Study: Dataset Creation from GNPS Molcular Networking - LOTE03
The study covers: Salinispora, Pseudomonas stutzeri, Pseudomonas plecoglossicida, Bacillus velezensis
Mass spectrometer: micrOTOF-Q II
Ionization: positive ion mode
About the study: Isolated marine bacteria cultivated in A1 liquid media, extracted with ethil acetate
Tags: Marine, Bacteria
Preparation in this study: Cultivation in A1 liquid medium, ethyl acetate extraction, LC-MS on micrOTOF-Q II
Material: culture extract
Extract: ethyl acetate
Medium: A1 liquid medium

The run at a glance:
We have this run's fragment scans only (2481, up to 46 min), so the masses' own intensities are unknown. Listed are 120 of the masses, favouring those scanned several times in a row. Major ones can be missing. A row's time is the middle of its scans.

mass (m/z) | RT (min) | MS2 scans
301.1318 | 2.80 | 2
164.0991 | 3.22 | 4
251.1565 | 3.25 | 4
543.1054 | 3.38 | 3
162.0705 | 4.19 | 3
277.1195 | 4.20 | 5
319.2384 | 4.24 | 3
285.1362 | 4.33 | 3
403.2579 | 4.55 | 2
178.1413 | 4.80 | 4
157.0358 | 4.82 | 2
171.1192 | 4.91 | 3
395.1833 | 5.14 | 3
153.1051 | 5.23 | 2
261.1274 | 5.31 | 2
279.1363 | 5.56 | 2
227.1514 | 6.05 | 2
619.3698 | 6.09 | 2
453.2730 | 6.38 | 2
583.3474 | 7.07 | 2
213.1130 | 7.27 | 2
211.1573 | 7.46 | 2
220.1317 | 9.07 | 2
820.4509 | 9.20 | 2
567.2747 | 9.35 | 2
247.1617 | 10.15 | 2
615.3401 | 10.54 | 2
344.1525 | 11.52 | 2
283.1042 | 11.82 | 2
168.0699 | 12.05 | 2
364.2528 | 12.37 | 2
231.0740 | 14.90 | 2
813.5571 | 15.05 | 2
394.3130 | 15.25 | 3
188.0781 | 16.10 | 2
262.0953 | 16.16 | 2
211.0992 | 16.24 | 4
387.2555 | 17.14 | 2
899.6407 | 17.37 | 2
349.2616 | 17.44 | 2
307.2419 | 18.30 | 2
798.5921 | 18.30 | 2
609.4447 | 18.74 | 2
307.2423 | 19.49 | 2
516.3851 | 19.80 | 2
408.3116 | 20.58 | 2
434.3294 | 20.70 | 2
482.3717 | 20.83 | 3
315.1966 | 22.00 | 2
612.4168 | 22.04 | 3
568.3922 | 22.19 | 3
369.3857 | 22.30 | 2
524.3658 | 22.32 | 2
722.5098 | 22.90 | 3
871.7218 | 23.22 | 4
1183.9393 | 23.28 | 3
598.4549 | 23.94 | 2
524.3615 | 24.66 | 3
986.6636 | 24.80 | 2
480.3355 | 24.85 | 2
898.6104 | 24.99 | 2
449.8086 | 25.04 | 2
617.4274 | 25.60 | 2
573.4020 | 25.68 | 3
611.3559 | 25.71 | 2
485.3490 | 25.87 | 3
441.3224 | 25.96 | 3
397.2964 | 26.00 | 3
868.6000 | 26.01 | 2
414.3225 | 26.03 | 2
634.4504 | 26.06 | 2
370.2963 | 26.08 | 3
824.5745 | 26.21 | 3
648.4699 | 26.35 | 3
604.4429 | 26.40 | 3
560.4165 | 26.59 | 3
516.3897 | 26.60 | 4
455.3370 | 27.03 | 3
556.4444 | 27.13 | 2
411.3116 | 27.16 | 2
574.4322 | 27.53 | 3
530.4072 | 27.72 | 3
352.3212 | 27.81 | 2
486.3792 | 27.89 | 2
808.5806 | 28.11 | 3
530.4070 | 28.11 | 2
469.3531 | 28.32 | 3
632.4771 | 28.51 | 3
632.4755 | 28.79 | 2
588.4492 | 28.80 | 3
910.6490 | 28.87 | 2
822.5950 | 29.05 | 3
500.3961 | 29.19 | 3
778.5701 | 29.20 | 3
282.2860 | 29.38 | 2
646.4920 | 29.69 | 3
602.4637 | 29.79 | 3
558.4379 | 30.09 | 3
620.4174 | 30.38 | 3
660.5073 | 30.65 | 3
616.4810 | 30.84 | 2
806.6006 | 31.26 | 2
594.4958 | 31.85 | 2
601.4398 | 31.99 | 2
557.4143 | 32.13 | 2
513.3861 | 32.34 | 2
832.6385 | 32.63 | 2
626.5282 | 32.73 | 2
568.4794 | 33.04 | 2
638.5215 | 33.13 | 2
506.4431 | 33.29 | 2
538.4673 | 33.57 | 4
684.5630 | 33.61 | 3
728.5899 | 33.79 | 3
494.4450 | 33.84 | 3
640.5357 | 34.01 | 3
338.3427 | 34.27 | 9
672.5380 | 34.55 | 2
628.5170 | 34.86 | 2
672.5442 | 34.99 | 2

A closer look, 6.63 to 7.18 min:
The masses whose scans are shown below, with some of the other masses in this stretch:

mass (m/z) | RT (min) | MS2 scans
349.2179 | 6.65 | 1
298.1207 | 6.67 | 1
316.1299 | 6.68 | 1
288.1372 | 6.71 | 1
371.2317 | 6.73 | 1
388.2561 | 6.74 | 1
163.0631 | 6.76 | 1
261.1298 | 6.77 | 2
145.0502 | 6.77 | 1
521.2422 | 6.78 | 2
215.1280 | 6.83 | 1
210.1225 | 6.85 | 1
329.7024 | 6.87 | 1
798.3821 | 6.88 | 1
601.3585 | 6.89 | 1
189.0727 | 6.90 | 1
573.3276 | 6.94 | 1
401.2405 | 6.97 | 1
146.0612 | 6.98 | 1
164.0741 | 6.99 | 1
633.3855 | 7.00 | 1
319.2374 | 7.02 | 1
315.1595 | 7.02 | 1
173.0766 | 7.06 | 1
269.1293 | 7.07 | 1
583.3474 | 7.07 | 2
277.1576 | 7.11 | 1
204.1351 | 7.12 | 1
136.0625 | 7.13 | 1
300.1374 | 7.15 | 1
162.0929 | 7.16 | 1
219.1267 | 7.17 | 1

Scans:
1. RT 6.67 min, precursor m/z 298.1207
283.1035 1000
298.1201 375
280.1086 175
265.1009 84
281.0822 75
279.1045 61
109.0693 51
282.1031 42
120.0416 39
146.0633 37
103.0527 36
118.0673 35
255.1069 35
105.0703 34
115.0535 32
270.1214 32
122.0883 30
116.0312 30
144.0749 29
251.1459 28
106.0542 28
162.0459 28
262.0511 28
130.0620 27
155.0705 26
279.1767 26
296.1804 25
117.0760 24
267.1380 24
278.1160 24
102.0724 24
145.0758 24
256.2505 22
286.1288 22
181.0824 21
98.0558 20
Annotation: Tentative composition C16H16N3O3+. A better scan would help confirm this. Much of the strong signal is not assigned to this ion.

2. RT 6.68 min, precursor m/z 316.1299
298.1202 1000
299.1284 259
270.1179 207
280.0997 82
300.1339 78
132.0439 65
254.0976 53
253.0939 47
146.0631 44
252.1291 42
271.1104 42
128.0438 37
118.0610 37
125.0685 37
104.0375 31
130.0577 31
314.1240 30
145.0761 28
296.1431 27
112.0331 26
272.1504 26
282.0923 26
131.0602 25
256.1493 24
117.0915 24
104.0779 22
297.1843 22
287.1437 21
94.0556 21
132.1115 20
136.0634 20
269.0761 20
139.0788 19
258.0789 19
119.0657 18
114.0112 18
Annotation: C16H18N3O4+; most likely C16H17N3O4 as [M+H]+. No structure assigned. Confidence 0.78.
Annotated peaks: 132.0439 = C8H6NO+ (loss of C8H12N2O3); 271.1104 = C15H15N2O3+ (loss of CH3NO); 298.1202 = C16H16N3O3+ (loss of H2O)

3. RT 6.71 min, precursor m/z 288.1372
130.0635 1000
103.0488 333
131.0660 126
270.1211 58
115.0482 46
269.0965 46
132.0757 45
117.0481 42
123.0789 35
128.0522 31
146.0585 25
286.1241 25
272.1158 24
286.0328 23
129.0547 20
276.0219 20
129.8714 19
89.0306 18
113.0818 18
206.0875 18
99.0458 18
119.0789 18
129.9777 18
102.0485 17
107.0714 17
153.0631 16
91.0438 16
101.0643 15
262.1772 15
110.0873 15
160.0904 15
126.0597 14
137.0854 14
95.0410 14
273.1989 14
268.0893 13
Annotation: Small ions: 103.0488 C3H7N2O2+. Ranked ion formulas (unconfirmed): C15H18N3O3+, score 0.11. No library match.

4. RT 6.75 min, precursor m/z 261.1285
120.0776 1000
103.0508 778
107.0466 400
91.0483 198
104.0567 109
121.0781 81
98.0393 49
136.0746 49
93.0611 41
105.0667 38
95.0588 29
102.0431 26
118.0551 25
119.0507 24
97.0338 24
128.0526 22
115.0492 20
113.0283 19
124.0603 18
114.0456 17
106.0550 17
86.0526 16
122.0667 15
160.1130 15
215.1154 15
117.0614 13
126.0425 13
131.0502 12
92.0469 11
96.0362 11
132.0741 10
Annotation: Ranked ion formulas (unconfirmed): C11H21N2O3S+, score 0.20. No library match.

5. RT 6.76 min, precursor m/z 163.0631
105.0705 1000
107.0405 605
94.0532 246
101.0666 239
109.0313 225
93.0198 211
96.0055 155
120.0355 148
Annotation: Mass differences fit 3 H2O to 109.0313. Small ions: 105.0705 C8H9+. No formula scored well. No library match.

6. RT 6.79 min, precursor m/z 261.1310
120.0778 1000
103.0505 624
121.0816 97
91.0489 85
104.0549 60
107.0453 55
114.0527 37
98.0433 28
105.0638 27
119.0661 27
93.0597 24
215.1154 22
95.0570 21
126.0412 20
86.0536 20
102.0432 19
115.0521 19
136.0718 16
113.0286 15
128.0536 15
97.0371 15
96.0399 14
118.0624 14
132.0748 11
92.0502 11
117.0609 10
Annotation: No formula scored well. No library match.

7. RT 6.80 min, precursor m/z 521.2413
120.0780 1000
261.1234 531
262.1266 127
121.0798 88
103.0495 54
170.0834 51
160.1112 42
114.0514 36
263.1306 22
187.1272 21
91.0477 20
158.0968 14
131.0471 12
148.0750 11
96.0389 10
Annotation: Composition C28H33N4O6+; not identified further. Confidence 0.98. Class: Carboxylic acids and derivatives.
Annotated peaks: 103.0495 = C3H7N2O2+; 120.0780 = C3H10N3O2+; 160.1112 = C11H14N+; 261.1234 = C14H17N2O3+

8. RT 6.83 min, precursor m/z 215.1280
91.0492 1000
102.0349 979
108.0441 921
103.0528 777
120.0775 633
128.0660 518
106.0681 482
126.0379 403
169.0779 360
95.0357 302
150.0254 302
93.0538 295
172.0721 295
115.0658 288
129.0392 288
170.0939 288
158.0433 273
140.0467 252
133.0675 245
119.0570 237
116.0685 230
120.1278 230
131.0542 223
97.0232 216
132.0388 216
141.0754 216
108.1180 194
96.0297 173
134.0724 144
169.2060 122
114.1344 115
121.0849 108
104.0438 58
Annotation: Small ions: 121.0849 C5H13O3+, 93.0538 C3H9O3+. No formula scored well. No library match.

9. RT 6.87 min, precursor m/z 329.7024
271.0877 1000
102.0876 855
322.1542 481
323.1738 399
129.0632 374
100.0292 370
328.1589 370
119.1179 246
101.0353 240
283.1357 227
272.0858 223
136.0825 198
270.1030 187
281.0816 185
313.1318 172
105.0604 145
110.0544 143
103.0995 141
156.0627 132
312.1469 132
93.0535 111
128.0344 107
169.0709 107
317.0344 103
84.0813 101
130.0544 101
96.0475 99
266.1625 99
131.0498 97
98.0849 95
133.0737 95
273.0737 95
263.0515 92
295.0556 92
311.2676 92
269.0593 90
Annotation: Small ions: 119.1179 C5H15N2O+, 103.0995 C3H11N4+, 93.0535 C3H9O3+, 84.0813 C5H10N+. No formula scored well. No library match.

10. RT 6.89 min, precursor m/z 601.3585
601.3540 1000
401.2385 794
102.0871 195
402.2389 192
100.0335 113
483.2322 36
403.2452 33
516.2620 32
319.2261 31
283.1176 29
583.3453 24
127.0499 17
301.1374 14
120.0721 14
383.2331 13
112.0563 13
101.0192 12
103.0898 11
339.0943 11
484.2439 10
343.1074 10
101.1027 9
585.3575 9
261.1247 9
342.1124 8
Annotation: C27H49N6O9+; most likely C27H48N6O9 as [M+H]+. No structure assigned. Confidence 0.95. Class: Macrolactams.
Annotated peaks: 483.2322 = C23H35N2O9+ (loss of C4H14N4); 516.2620 = C22H38N5O9+ (loss of C5H11N); 601.3540 = precursor

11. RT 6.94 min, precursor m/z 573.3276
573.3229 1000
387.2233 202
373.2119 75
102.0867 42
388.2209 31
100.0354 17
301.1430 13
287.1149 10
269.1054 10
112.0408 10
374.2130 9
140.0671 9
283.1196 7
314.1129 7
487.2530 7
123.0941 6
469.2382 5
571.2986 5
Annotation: [M+H]+ of C25H44N6O9, probably O=C1CCC(=O)N(O)CCCCCNC(=O)CCC(=O)N(O)CCCCNC(=O)CCC(=O)N(O)CCCCN1. Confidence 0.77.
Structure candidates for C25H44N6O9 [M+H]+, most likely first: O=C1CCC(=O)N(O)CCCCCNC(=O)CCC(=O)N(O)CCCCNC(=O)CCC(=O)N(O)CCCCN1: 0.77; something else: 0.23
Annotated peaks: 112.0408 = C5H6NO2+; 373.2119 = C16H29N4O6+; 388.2209 = C16H30N5O6+ (loss of C9H15NO3); 573.3229 = precursor

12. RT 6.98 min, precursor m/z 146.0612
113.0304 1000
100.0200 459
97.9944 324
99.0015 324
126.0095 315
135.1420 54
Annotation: Tentative composition C9H8NO+. Another ion of the same compound would help confirm this. Much of the strong signal is not assigned to this ion.

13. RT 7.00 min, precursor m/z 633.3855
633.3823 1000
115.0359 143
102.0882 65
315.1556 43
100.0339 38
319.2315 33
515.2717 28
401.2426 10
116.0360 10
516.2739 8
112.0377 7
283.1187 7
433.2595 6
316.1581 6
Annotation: C28H53N6O10+; most likely C28H52N6O10 as [M+H]+. No structure assigned. Confidence 0.79. Class: Fatty Acyls.
Structure candidates for C28H52N6O10 [M+H]+, most likely first: CC(CC(=O)N(O)CCCCCNC(=O)CCC(=O)N(O)CCCCCNC(=O)CCC(=O)N(O)CCCCCN)C(=O)O (in silico): 0.09; NCCCCCN(O)C(=O)CCC(=O)NCCCCCN(O)C(=O)CCC(=O)NCCCCCN(O)C(=O)CCCC(=O)O (in silico): 0.05; COC(=O)CCC(=O)N(O)CCCCCNC(=O)CCC(=O)N(O)CCCCCNC(=O)CCC(=O)N(O)CCCCCN (in silico): 0.05; something else: 0.81
Annotated peaks: 116.0360 = C4H6NO3+; 319.2315 = C14H31N4O4+; 515.2717 = C23H39N4O9+ (loss of C5H14N2O); 633.3823 = precursor

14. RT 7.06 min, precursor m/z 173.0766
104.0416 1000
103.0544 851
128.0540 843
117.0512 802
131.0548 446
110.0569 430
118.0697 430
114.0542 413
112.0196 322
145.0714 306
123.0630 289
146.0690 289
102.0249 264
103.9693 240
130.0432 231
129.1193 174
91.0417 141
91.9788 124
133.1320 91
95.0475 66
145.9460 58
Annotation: Mass differences fit CH3NO to 128.0540. No formula scored well. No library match.

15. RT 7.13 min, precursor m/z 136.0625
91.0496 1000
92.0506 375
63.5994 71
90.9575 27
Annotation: Tentative composition C5H6N5+. Much of the strong signal is not assigned to this ion.

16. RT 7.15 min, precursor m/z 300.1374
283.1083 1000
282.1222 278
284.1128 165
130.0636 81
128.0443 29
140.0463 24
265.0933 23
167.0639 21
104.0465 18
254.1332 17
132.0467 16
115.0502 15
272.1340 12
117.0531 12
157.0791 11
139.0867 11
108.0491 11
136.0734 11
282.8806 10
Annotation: C16H18N3O3+; most likely C16H17N3O3 as [M+H]+. No structure assigned. A better scan would help confirm this. Confidence 0.81.
Structure candidates for C16H17N3O3 [M+H]+, most likely first: O=C1C2CC3(O)c4ccccc4NC3N2C(=O)C2CCCN12: 0.39; something else: 0.61
Annotated peaks: 130.0636 = C9H8N+ (loss of C7H10N2O3); 282.1222 = C16H16N3O2+ (loss of H2O); 283.1083 = C16H15N2O3+ (loss of NH3)

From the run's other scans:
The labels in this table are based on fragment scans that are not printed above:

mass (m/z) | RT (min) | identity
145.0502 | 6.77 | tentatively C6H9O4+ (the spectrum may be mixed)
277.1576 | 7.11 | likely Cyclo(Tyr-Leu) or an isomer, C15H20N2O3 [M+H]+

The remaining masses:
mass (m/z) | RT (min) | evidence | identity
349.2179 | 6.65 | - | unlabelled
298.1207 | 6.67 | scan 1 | tentatively C16H16N3O3+ (the spectrum may be mixed)
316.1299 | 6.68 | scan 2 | probably C16H17N3O4 [M+H]+
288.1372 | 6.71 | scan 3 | unlabelled
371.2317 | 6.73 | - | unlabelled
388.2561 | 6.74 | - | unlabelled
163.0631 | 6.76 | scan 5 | unlabelled
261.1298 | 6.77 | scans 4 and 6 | unlabelled
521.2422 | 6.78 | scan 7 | C28H33N4O6+
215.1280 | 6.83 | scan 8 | unlabelled
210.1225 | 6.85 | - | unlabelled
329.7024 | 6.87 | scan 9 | unlabelled
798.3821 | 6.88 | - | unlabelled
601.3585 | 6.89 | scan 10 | probably C27H48N6O9 [M+H]+
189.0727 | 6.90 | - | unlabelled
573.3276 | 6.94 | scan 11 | likely O=C1CCC(=O)N(O)CCCCCNC(=O)CCC(=O)N(O)CCCCNC(=O)CCC(=O)N(O)CCCCN1, C25H44N6O9 [M+H]+
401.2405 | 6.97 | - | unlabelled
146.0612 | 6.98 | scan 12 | tentatively C9H8NO+ (the spectrum may be mixed)
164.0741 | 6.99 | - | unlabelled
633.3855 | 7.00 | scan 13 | probably C28H52N6O10 [M+H]+
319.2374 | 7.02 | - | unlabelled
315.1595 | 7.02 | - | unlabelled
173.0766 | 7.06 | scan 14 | unlabelled
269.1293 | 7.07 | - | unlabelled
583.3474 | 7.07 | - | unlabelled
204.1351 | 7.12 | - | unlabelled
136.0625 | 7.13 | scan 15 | tentatively C5H6N5+ (the spectrum may be mixed)
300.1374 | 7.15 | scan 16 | probably C16H17N3O3 [M+H]+
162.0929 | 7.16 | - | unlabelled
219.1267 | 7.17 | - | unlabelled